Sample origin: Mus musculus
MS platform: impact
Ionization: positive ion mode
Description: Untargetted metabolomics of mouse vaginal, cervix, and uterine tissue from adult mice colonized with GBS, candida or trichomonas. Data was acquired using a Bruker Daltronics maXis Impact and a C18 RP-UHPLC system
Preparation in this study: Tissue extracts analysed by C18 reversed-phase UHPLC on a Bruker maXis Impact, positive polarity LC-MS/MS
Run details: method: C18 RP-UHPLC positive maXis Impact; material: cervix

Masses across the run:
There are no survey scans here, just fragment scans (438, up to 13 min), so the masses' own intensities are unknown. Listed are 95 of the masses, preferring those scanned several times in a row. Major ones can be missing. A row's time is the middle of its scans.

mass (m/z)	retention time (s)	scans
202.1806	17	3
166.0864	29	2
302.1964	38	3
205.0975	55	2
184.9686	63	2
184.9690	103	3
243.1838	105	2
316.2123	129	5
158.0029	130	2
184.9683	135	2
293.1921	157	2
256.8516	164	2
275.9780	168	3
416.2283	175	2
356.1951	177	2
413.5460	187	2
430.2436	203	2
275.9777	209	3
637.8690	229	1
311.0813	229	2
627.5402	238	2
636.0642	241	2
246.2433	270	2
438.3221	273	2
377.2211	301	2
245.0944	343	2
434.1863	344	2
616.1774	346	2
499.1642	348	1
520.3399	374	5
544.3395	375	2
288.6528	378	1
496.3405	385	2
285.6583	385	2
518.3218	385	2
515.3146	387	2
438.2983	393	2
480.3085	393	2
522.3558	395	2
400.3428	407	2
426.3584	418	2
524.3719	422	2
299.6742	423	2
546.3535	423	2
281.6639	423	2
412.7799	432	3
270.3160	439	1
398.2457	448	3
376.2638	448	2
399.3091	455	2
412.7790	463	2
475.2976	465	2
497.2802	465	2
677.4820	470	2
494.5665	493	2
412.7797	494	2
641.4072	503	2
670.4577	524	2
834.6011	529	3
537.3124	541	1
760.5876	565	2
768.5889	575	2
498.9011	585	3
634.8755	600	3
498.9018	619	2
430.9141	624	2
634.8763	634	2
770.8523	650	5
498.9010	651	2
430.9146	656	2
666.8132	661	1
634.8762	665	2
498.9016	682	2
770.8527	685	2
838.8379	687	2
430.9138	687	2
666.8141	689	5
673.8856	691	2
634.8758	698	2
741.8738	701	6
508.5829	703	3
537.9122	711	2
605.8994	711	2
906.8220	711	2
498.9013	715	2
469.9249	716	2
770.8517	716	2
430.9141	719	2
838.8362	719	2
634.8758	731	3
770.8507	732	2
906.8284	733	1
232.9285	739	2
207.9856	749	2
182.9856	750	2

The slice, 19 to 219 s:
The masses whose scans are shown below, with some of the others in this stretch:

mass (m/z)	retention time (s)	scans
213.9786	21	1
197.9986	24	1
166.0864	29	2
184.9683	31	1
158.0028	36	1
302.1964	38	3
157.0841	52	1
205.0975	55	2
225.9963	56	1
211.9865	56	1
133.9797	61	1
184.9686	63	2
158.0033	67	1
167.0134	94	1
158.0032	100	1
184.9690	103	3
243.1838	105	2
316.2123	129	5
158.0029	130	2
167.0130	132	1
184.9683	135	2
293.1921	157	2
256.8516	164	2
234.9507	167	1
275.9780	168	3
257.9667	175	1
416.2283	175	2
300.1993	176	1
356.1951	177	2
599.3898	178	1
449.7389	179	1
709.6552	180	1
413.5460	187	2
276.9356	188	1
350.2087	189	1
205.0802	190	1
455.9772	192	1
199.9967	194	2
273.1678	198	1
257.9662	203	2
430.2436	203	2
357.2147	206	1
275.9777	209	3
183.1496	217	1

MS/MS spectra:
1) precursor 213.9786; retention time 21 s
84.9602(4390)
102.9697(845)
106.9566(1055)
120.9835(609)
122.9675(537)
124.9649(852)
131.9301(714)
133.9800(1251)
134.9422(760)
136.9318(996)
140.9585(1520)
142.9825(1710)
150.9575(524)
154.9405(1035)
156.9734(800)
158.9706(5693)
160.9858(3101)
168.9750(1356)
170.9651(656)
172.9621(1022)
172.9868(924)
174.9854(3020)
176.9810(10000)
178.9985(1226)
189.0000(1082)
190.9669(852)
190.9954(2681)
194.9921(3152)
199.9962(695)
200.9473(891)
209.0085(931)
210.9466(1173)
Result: Likely inorganic or metal-containing ion.

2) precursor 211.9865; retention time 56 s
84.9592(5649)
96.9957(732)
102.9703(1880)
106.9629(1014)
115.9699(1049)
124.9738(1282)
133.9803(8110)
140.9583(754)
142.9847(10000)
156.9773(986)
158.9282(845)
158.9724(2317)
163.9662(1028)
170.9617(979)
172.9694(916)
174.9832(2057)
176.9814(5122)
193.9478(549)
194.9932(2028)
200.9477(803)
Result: Likely inorganic or metal-containing ion.

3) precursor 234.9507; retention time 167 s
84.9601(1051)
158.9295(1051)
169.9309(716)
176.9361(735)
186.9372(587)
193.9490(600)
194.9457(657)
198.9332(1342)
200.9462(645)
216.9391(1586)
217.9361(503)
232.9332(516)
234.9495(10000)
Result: Likely inorganic or metal-containing ion.

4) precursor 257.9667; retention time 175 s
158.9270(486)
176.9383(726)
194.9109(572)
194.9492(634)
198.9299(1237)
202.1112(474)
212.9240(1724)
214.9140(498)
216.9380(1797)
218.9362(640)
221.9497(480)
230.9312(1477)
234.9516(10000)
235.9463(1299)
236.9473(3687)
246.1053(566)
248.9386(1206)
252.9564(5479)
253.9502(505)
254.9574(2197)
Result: Likely inorganic or metal-containing ion.

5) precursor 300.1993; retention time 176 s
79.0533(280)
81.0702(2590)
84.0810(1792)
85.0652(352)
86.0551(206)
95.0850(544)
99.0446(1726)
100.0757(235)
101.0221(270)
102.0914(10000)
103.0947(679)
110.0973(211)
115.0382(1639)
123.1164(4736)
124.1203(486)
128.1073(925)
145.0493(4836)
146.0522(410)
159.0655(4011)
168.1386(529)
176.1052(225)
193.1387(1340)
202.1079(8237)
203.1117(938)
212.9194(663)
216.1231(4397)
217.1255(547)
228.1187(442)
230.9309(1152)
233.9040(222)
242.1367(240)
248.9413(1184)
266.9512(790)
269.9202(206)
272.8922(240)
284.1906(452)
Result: Likely magnesium adduct ion: MgC12H31NO4Na+.

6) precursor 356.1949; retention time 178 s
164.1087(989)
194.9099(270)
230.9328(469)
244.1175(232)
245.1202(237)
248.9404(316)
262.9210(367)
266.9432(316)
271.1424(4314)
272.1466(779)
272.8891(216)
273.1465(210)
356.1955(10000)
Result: Ion C18H27N3NaO3+, likely [M+Na]+ of C18H27N3O3; structure open. This ion alone may not settle the call.
Peaks:
  356.1955 precursor
  271.1424 C14H20N2NaO2+ (loss of C4H7NO)

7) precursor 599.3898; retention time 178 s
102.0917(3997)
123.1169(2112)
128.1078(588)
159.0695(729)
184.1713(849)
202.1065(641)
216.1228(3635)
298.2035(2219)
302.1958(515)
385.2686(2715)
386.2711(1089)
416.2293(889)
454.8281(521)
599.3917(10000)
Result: Unassigned.

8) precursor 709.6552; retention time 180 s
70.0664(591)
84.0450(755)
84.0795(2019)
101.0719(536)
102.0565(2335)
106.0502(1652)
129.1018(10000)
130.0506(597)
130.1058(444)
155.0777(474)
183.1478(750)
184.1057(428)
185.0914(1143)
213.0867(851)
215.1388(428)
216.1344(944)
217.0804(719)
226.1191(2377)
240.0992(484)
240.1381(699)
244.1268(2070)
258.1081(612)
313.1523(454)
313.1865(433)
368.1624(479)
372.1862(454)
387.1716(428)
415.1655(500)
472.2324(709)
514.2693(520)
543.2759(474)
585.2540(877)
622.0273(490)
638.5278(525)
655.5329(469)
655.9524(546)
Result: No annotation.

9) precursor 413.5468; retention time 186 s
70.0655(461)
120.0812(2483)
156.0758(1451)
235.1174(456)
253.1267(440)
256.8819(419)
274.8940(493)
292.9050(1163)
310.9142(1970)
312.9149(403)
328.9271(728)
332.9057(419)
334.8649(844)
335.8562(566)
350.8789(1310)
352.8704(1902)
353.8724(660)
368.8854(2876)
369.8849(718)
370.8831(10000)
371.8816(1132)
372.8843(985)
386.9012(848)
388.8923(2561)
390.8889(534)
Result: Likely inorganic or metal-containing ion.

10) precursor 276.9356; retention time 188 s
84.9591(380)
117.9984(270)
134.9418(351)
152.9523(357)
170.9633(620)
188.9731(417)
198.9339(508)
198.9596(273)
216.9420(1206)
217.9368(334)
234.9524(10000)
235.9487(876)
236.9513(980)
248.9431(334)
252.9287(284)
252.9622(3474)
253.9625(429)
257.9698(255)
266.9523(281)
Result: Likely inorganic or metal-containing ion.

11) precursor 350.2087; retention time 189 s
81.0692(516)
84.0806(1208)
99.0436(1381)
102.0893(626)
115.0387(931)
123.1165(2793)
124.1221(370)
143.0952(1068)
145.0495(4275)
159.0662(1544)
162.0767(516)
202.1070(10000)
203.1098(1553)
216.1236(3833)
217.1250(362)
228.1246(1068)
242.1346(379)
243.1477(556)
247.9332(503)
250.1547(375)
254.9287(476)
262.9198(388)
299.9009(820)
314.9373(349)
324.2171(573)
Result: Best ion formula, uncertain: C18H28N3O4+. A better scan would help confirm this.
Candidates for C18H27N3O4 [M+H]+, with the chance of each:
  Leu-Ala-Phe, CC(C)CC(N)C(=O)NC(C)C(=O)NC(Cc1ccccc1)C(=O)O (0.05)
  Phe-Ala-Ile, CCC(C)C(NC(=O)C(C)NC(=O)C(N)Cc1ccccc1)C(=O)O (0.05)
  Phe-Ile-Ala, CCC(C)C(NC(=O)C(N)Cc1ccccc1)C(=O)NC(C)C(=O)O (0.04)
  Ala-Phe-Leu, CC(C)CC(NC(=O)C(Cc1ccccc1)NC(=O)C(C)N)C(=O)O (0.03)
  Phe-Leu-Ala, CC(C)CC(NC(=O)C(N)Cc1ccccc1)C(=O)NC(C)C(=O)O (0.03)
  something else (0.80)
Peaks:
  216.1236 C10H18NO4+
  202.1070 C9H16NO4+
  162.0767 C6H12NO4+
  159.0662 C7H11O4+
  145.0495 C6H9O4+
  123.1165 C9H15+
  115.0387 C5H7O3+
  99.0436 C5H7O2+
  84.0806 C5H10N+
  81.0692 C6H9+

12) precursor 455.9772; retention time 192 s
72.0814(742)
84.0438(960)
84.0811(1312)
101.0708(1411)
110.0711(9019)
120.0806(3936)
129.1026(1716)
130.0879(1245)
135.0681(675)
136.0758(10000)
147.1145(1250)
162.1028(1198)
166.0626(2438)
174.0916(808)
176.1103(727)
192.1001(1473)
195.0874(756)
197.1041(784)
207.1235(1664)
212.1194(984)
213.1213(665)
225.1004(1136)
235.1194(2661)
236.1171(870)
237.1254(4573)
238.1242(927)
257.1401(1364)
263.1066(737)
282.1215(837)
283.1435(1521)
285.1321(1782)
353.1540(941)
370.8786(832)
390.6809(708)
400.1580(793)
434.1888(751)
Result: Not annotated.

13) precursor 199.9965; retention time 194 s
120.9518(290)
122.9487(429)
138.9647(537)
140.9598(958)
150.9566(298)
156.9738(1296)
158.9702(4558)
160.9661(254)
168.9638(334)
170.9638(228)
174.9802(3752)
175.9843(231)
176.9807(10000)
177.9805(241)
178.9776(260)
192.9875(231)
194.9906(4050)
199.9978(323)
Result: Likely inorganic or metal-containing ion.

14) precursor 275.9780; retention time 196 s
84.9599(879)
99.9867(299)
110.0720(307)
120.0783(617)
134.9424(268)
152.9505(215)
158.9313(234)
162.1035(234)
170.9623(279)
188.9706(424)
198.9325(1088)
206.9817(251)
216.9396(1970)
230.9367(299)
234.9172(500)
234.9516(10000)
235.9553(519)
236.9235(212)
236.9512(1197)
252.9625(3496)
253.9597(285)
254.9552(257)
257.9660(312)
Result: Likely inorganic or metal-containing ion.

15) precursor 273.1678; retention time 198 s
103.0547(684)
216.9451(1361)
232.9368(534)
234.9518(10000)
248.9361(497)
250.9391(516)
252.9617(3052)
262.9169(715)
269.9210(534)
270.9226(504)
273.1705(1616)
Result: Likely inorganic or metal-containing ion.

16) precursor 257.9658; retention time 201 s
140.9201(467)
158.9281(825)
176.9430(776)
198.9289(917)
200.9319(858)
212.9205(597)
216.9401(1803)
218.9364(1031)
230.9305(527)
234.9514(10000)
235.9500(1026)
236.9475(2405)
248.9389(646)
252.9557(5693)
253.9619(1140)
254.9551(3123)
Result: Likely inorganic or metal-containing ion.

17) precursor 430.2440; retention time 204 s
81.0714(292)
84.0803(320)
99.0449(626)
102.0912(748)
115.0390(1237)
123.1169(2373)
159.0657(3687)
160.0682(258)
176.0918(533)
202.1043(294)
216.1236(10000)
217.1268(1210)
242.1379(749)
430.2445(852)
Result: Likely COC(=O)CCC(=O)OCCN1C(C)(C)CC(OC(=O)CCC(=O)OC)CC1(C)C (C21H35NO8, [M+H]+). Likely class: Carboxylic acids and derivatives.
Candidates for C21H35NO8 [M+H]+, with the chance of each:
  COC(=O)CCC(=O)OCCN1C(C)(C)CC(OC(=O)CCC(=O)OC)CC1(C)C (0.78)
  something else (0.22)
Peaks:
  430.2445 precursor
  216.1236 C10H18NO4+
  176.0918 C7H14NO4+
  159.0657 C7H11O4+ from *CCOC(=O)CCC(=O)OC
  123.1169 C9H15+
  115.0390 C5H7O3+ from *C(=O)CCC(=O)OC
  102.0912 C5H12NO+
  99.0449 C5H7O2+

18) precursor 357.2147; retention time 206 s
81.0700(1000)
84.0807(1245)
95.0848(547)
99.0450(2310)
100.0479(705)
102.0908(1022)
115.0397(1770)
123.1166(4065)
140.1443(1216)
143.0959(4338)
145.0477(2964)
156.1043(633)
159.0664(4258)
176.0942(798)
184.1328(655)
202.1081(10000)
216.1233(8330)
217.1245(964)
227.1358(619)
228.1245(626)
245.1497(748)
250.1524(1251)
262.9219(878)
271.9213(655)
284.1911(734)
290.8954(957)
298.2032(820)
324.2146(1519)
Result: Likely magnesium adduct ion: MgC17H34N2O2Cl+.

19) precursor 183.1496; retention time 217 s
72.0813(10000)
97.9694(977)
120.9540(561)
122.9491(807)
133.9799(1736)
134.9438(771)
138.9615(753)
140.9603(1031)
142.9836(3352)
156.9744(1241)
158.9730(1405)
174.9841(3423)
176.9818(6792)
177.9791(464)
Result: Best ion formula, uncertain: C10H19N2O+. Much of the strong signal is not assigned to this ion.

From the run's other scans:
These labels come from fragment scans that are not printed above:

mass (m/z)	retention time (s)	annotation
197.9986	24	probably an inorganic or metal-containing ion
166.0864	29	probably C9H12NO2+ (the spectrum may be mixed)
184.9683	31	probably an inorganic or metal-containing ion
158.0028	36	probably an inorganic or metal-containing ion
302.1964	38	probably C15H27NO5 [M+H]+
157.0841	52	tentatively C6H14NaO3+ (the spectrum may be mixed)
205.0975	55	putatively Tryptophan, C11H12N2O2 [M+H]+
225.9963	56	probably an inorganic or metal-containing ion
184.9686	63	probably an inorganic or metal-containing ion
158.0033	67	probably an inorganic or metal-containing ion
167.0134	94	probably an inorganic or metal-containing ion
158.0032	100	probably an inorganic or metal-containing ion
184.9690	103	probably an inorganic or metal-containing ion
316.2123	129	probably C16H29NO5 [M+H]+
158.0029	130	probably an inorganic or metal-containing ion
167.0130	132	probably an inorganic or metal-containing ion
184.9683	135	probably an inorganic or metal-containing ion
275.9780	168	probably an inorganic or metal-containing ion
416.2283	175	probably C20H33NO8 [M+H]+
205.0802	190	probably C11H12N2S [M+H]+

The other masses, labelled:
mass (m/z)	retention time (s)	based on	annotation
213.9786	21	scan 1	probably an inorganic or metal-containing ion
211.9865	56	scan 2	probably an inorganic or metal-containing ion
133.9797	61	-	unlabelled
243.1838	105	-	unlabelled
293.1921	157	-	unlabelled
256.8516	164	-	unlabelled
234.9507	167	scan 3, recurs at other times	probably an inorganic or metal-containing ion (perhaps background, or a peak's tail)
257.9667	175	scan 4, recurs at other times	probably an inorganic or metal-containing ion (perhaps background, or a peak's tail)
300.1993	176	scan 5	probably a magnesium adduct ion
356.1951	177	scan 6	probably C18H27N3O3 [M+Na]+
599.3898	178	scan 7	unlabelled
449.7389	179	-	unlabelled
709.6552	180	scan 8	unlabelled
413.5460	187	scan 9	probably an inorganic or metal-containing ion
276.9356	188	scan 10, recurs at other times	probably an inorganic or metal-containing ion (perhaps background, or a peak's tail)
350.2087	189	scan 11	tentatively C18H28N3O4+
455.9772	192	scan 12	unlabelled
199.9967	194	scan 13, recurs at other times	probably an inorganic or metal-containing ion (perhaps background, or a peak's tail)
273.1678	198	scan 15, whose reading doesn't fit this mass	unlabelled
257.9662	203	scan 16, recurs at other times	probably an inorganic or metal-containing ion (perhaps background, or a peak's tail)
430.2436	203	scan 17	likely COC(=O)CCC(=O)OCCN1C(C)(C)CC(OC(=O)CCC(=O)OC)CC1(C)C, C21H35NO8 [M+H]+, usually a lab contaminant
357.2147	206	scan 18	probably a magnesium adduct ion
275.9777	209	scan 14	probably an inorganic or metal-containing ion
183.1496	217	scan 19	tentatively C10H19N2O+ (the spectrum may be mixed)